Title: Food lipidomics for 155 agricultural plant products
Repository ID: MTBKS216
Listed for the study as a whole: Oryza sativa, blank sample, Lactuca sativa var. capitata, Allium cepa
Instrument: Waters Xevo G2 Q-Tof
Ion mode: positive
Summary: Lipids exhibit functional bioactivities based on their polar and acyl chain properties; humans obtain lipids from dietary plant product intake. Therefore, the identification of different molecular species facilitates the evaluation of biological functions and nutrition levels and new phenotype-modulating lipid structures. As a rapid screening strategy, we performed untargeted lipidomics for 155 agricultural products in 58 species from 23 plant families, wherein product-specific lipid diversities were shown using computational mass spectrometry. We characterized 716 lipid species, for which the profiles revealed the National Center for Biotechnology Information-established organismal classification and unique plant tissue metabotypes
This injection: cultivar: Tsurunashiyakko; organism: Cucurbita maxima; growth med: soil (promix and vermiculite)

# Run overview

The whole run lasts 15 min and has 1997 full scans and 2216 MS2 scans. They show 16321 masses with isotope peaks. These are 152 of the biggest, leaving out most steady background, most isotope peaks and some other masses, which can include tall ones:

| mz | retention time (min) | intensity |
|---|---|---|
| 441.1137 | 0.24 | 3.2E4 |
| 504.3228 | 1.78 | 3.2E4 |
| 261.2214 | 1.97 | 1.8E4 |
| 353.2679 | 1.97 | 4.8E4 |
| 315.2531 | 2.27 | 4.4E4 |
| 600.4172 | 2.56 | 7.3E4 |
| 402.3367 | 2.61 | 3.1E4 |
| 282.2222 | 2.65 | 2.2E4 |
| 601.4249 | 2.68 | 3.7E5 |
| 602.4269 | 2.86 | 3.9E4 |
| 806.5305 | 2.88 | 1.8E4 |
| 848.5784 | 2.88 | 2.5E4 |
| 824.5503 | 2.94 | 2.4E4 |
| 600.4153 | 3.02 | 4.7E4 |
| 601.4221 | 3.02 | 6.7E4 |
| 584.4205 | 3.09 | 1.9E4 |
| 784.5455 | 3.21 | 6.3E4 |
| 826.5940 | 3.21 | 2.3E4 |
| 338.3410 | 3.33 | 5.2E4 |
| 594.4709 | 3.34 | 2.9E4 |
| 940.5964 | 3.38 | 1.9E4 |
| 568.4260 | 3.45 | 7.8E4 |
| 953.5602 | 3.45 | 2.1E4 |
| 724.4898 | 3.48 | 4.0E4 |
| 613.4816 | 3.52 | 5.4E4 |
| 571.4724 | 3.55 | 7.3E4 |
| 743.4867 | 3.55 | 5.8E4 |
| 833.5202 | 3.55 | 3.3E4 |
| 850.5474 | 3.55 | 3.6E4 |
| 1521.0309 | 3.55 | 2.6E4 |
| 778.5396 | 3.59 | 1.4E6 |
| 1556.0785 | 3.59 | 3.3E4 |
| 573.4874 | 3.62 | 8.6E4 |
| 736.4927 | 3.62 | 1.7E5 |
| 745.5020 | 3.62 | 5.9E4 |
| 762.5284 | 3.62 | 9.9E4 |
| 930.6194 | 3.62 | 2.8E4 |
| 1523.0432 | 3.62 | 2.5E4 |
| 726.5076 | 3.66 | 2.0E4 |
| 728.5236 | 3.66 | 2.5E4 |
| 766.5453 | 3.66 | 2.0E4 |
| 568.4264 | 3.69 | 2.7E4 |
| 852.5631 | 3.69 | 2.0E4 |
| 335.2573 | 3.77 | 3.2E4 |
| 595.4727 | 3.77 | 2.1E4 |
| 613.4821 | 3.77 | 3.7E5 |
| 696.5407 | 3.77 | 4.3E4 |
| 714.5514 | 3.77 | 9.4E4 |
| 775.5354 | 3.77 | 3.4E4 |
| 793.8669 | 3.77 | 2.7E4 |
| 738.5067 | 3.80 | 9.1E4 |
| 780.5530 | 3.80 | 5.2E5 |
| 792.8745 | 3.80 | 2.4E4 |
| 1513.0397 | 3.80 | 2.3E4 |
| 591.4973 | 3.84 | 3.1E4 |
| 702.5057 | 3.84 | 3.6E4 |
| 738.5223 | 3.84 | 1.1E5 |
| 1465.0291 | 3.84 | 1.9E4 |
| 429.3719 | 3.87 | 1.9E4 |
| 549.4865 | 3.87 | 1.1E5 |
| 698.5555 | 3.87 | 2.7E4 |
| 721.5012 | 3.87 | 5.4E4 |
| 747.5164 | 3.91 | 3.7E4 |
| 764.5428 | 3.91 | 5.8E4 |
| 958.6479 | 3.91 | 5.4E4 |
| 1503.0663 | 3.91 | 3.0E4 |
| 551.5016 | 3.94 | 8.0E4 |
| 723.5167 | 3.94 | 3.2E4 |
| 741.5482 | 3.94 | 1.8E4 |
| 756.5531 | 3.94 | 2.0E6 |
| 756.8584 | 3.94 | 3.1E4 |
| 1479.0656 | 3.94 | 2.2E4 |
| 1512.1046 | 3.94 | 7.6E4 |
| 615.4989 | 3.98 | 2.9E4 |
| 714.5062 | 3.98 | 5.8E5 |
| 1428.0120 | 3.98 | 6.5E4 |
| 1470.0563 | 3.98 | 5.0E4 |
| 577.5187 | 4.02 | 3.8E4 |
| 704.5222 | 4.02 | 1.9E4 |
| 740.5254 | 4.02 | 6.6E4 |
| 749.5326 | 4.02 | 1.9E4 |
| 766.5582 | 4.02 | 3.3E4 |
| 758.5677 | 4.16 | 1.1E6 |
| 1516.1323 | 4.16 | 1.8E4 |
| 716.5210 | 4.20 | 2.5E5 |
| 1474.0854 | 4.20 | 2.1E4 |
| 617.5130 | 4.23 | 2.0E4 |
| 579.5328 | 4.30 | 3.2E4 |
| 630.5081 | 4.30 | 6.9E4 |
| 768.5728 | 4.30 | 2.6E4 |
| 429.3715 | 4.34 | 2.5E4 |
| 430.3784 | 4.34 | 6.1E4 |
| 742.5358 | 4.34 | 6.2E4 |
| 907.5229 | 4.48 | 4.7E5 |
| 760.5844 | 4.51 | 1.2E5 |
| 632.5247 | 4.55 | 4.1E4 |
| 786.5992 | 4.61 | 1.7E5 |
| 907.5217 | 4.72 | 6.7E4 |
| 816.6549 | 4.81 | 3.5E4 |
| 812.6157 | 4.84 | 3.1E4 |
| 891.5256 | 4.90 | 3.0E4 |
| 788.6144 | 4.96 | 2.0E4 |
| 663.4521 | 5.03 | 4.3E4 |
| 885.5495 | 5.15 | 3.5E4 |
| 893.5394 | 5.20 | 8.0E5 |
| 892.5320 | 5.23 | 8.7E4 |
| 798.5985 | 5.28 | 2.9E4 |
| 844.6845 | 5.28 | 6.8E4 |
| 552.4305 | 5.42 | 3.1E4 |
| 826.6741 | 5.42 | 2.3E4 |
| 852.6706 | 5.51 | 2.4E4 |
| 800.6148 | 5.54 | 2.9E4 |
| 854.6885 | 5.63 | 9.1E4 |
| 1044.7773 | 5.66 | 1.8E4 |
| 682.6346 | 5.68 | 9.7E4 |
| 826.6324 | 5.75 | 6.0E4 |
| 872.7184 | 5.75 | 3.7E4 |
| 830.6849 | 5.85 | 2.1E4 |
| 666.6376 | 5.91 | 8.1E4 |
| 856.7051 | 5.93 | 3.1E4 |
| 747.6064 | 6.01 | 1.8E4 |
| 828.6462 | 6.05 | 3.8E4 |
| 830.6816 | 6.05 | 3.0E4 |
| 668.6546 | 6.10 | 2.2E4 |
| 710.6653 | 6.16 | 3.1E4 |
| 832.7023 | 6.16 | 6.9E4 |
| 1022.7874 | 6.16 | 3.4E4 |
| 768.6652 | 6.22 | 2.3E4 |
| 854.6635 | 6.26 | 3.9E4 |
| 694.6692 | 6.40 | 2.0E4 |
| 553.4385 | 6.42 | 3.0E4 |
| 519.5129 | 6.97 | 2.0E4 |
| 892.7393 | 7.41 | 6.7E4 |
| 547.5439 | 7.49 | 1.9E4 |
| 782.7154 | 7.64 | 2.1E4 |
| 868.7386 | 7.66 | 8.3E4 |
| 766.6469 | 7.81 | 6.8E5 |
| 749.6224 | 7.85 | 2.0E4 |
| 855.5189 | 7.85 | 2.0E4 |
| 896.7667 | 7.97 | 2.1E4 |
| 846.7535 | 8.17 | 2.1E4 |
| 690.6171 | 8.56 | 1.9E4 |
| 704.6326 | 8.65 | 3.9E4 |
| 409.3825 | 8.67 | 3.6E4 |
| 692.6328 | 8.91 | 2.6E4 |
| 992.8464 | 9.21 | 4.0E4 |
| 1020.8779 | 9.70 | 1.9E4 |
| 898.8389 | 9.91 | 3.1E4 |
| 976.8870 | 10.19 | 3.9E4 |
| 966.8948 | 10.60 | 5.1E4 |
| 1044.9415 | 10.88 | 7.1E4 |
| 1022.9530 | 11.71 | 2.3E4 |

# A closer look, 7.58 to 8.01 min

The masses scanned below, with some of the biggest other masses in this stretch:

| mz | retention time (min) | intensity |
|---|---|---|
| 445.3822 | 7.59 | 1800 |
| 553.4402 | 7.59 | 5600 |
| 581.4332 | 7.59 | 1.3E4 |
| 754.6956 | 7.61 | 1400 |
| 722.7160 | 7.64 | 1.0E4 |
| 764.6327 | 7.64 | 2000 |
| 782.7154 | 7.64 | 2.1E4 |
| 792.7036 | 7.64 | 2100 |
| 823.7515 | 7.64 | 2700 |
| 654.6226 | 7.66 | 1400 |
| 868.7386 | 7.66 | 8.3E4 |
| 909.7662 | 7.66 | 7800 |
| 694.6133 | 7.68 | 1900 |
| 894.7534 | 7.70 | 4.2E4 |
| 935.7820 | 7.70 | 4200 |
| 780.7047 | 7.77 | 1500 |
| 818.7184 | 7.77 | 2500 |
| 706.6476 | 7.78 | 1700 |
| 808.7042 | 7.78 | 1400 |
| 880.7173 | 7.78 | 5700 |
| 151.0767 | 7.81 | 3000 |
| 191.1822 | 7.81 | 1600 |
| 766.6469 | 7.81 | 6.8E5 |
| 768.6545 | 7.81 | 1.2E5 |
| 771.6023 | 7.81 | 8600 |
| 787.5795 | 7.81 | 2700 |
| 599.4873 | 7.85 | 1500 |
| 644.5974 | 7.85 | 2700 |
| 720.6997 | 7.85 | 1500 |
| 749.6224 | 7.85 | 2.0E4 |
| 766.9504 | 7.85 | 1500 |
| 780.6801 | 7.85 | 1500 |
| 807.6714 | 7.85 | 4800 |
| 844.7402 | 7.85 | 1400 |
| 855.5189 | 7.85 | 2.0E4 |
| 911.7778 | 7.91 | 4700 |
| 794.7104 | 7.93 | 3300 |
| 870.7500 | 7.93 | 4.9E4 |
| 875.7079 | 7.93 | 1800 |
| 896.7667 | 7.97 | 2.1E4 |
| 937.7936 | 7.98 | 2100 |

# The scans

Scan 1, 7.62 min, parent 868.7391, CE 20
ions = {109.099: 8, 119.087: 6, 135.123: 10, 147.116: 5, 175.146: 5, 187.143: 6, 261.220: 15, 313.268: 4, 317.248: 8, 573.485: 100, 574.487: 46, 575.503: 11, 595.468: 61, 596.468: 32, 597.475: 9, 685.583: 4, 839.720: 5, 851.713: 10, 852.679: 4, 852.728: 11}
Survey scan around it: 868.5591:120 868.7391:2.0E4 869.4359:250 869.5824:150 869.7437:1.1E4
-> Ion formula C55H98NO6+; adduct and structure open. (p = 1.00) Likely class: Glycerolipids.

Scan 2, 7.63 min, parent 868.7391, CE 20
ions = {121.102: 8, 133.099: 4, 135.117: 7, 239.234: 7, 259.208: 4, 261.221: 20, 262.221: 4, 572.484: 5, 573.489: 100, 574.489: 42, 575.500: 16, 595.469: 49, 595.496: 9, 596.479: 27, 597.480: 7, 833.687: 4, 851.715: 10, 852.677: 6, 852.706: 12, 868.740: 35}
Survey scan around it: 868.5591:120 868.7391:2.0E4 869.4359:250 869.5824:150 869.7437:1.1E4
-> Ion formula C55H98NO6+; adduct and structure open. (p = 1.00) Likely class: Glycerolipids.

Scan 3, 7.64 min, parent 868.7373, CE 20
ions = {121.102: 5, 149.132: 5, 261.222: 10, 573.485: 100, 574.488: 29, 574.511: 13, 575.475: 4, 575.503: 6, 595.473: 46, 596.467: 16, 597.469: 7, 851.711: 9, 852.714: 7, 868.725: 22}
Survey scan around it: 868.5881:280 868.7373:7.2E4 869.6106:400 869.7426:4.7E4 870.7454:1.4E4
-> Ion formula C55H98NO6+; adduct and structure open. (p = 1.00) Likely class: Glycerolipids.

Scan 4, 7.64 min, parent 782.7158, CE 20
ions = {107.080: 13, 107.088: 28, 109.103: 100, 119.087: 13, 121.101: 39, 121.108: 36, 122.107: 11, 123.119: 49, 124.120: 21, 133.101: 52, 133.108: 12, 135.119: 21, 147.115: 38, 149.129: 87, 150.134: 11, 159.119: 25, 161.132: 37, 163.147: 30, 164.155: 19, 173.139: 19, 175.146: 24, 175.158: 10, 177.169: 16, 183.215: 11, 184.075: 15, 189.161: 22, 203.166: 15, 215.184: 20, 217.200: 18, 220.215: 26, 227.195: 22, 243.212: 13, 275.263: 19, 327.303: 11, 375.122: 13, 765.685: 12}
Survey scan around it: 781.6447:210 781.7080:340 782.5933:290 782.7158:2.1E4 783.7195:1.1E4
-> Losses from the precursor: NH3 to 765.685. Low-mass fragments fit 109.103 C8H13+, 107.080 C3H11N2O2+. No formula scored well. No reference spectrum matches.

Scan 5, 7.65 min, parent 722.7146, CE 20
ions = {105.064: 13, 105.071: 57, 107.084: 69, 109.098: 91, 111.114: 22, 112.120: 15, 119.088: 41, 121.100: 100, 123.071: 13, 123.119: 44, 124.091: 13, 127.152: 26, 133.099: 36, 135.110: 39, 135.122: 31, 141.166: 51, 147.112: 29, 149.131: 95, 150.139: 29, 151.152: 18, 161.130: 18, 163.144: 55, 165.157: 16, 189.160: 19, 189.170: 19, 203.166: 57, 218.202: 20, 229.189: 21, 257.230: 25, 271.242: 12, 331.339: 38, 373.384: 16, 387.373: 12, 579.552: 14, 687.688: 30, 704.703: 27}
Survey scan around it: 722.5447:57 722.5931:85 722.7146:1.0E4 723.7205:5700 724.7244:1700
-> Losses from the precursor: H2O to 704.703. Low-mass fragments fit 105.064 C3H9N2O2+. No formula scored well. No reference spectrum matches.

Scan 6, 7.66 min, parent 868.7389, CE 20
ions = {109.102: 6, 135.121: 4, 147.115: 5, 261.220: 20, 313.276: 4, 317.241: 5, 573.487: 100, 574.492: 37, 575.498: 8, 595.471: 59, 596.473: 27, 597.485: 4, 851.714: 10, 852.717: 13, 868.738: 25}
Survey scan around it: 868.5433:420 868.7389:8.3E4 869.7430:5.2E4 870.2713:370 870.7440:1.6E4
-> Ion formula C55H98NO6+; adduct and structure open. (p = 1.00) Likely class: Glycerolipids.

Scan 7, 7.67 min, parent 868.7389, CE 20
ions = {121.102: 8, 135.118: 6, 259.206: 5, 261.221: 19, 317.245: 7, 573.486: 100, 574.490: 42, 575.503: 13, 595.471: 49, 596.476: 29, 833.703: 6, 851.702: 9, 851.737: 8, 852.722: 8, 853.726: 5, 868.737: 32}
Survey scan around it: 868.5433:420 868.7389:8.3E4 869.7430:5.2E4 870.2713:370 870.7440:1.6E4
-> Lipid: TG 52:6 (C55H94O6, [M+NH4]+). Only the total of carbons and double bonds is known.

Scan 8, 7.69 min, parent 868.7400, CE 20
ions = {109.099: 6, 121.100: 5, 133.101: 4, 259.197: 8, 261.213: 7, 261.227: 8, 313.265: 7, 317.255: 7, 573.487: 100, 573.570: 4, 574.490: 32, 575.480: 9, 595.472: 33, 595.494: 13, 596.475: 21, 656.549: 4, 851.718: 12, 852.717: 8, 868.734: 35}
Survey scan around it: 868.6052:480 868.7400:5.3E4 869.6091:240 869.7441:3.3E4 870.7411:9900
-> triacylglycerol; TG 52:6; C55H94O6; [M+NH4]+.

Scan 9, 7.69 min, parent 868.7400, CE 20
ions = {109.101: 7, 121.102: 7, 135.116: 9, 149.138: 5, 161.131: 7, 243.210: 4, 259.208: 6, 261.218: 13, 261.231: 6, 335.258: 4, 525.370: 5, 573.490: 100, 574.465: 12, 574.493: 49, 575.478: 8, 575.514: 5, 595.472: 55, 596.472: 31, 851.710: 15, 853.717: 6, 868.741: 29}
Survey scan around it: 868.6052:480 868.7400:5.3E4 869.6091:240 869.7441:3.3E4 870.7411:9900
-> Ion formula C55H98NO6+; adduct and structure open. (p = 1.00) Likely class: Glycerolipids.

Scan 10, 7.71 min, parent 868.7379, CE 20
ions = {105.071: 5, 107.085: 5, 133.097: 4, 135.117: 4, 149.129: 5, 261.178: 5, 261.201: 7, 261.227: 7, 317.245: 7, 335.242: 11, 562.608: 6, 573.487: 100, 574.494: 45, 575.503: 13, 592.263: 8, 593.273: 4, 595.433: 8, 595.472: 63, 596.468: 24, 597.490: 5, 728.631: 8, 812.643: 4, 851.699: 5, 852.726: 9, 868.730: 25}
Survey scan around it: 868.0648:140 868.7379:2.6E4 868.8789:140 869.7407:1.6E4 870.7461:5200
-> Ion formula C55H98NO6+; adduct and structure open. (p = 0.99) Likely class: Glycerolipids.

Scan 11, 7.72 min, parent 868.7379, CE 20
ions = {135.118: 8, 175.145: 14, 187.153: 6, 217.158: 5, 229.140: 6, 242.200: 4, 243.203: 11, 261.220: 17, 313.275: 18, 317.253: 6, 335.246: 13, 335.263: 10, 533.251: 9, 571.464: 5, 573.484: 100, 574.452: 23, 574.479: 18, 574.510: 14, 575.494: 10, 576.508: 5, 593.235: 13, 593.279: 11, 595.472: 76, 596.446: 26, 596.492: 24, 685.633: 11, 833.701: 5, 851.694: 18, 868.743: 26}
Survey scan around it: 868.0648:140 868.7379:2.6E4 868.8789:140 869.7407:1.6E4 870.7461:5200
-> Ion formula C55H98NO6+; adduct and structure open. (p = 0.97)

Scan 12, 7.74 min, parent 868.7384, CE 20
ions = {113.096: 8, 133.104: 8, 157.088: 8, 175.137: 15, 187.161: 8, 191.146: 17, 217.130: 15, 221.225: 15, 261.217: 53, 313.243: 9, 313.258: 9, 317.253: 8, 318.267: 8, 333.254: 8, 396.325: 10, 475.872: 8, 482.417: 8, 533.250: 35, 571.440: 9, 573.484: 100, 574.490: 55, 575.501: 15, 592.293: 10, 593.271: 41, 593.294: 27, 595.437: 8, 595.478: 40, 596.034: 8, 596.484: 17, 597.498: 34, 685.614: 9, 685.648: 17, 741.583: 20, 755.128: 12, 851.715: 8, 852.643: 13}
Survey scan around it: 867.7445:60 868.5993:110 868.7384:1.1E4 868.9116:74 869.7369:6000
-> Ion formula C55H98NO6+; adduct and structure open. (p = 0.95) Likely class: Glycerolipids.

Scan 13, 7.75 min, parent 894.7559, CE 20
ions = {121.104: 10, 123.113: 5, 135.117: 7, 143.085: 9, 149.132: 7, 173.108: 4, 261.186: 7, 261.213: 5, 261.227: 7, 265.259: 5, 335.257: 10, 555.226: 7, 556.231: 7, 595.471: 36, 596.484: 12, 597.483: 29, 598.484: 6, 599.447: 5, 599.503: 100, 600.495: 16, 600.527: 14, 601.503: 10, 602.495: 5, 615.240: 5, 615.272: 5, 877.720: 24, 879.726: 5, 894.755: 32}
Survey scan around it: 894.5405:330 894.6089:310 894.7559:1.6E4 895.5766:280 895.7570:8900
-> Level 3: TG 54:7 | C57H96O6 | [M+NH4]+. Only the total of carbons and double bonds is known.

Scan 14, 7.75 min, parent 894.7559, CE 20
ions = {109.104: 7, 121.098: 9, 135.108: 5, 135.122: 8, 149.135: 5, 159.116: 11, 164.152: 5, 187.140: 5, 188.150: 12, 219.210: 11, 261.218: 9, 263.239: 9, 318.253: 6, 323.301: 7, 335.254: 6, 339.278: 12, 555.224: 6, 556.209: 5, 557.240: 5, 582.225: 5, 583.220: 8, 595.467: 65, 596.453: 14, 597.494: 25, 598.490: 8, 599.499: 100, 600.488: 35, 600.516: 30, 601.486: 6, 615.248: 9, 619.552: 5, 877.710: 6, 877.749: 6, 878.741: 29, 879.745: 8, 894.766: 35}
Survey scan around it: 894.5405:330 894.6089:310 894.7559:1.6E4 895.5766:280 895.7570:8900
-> Ion formula C57H100NO6+; adduct and structure open. (p = 0.91)

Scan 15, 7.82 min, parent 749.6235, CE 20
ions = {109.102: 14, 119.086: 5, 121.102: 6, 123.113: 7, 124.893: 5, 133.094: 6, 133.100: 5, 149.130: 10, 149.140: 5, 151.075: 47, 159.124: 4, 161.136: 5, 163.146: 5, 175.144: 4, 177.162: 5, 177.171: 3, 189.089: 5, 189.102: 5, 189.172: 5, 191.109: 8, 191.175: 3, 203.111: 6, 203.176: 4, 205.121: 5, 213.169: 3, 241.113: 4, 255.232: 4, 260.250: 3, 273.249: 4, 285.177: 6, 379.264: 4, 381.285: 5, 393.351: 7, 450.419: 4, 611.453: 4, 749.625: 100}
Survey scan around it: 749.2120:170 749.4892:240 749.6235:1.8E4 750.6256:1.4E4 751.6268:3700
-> Ion formula probably C53H81O2+. (p = 0.57). Likely class: Prenol lipids.
Possible structures for C53H80O2 [M+H]+ (probability): Plastoquinone, CC(C)=CCCC(C)=CCCC(C)=CCCC(C)=CCCC(C)=CCCC(C)=CCCC(C)=CCCC(C)=CCCC(C)=CCC1=CC(=O)C(C)=C(C)C1=O: 0.38 | CC(C)=CCCC(C)=CCCC(C)=CCCC(C)=CCCC(C)=CCCC=C(C)CCC(C)=CCCC(C)=CCCC(C)=CCC1=CC(=O)C(C)=C(C)C1=O: 0.09 | other: 0.53

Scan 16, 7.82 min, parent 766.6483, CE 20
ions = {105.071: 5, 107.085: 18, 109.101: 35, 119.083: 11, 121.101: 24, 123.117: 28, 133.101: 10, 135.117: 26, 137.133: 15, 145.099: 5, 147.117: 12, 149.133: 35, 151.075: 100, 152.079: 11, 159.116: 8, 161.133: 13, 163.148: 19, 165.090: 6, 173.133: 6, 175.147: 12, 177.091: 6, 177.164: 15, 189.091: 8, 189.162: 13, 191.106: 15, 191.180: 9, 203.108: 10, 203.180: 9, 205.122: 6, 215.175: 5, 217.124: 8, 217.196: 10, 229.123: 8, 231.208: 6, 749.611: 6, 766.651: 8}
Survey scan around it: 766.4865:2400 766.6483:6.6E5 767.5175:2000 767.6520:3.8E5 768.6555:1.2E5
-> Elutes with scan 15, and together they fit one molecule, C53H80O2, as [M+H]+ there and [M+NH4]+ here. So this ion is probably C53H84NO2+.
Possible structures for C53H80O2 [M+NH4]+ (probability): Plastoquinone, CC(C)=CCCC(C)=CCCC(C)=CCCC(C)=CCCC(C)=CCCC(C)=CCCC(C)=CCCC(C)=CCCC(C)=CCC1=CC(=O)C(C)=C(C)C1=O: 0.46 | CC(C)=CCCC(C)=CCCC(C)=CCCC(C)=CCCC(C)=CCCC=C(C)CCC(C)=CCCC(C)=CCCC(C)=CCC1=CC(=O)C(C)=C(C)C1=O: 0.04 | other: 0.50

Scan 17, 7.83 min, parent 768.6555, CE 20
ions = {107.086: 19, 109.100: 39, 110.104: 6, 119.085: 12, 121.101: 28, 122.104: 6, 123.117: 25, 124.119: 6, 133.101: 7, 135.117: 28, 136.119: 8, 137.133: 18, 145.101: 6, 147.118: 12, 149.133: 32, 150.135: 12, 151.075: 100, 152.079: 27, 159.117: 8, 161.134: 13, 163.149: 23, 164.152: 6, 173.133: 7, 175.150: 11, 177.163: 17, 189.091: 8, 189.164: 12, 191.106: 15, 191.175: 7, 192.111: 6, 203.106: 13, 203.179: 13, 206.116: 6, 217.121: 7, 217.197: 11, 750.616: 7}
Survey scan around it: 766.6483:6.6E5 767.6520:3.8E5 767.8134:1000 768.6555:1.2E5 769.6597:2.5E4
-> Ion formula probably C53H84NO2+. The selected precursor is its M+2 isotope peak. (p = 0.67)

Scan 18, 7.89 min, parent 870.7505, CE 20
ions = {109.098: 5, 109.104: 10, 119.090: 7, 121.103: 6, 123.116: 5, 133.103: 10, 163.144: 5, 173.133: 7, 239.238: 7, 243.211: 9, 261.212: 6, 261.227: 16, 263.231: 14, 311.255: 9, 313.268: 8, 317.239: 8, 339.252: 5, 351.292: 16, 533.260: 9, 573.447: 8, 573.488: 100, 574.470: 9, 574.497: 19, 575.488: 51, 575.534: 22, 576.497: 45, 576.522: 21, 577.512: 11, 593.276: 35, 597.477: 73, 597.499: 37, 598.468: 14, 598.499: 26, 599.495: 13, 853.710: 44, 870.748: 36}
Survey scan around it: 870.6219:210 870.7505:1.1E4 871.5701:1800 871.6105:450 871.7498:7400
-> Ion formula C55H100NO6+; adduct and structure open. (p = 0.92) Likely class: Glycerolipids.

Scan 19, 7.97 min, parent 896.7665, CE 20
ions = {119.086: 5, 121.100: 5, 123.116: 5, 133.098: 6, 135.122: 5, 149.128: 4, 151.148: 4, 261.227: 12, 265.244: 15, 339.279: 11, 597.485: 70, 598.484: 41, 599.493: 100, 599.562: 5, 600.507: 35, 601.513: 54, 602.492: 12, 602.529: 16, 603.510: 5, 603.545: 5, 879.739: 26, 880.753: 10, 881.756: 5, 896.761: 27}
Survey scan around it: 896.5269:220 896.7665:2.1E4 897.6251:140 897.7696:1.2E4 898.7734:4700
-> Losses from the precursor: NH3 to 879.739. Ion formula probably C57H102NO6+. (p = 0.86) Likely class: Glycerolipids. A better scan would help confirm this.

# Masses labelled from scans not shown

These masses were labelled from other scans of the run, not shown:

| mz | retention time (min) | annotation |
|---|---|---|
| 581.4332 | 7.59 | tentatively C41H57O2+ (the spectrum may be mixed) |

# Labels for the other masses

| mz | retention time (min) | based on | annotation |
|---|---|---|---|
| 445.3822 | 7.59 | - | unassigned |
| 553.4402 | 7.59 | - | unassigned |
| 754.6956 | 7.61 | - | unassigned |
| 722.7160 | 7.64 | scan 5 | unassigned |
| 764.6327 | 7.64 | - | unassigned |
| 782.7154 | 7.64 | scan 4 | unassigned |
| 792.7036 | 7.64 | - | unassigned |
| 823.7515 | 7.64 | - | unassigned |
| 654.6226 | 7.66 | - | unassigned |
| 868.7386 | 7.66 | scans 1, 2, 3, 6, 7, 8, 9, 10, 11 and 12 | TG 52:6, C55H94O6 [M+NH4]+ |
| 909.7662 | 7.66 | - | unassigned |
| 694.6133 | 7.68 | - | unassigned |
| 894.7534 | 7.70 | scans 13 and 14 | TG 54:7, C57H96O6 [M+NH4]+ |
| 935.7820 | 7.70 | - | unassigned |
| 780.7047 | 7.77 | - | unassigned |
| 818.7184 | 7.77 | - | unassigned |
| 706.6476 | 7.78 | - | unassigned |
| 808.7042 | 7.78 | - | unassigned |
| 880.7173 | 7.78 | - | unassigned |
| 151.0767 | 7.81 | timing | probably an in-source fragment of the molecule that gives 766.6469 (C53H80O2) |
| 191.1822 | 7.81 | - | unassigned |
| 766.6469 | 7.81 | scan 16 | probably C53H80O2 [M+NH4]+ |
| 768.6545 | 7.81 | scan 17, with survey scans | probably an isotope peak of 766.6469 |
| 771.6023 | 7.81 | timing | probably [M+Na]+ of the molecule that gives 766.6469 (C53H80O2) |
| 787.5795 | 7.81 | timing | probably [M+K]+ of the molecule that gives 766.6469 (C53H80O2) |
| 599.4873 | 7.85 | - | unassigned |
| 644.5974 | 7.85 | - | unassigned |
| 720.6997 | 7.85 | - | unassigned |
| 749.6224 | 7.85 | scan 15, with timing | probably [M+H]+ of the molecule that gives 766.6469 (C53H80O2) |
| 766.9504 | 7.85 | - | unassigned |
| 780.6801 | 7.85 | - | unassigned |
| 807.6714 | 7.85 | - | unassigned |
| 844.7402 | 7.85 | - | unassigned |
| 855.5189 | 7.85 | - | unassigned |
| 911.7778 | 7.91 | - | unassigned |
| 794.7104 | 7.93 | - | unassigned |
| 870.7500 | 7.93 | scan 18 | C55H100NO6+ |
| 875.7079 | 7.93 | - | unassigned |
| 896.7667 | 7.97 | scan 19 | tentatively C57H102NO6+ |
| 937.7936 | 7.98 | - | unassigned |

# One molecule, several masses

- At 7.81 min, 5 masses probably come from one molecule, C53H80O2: 766.6469 [M+NH4]+, 749.6224 [M+H]+, 771.6023 [M+Na]+, 787.5795 [M+K]+ and 151.0767 fragment.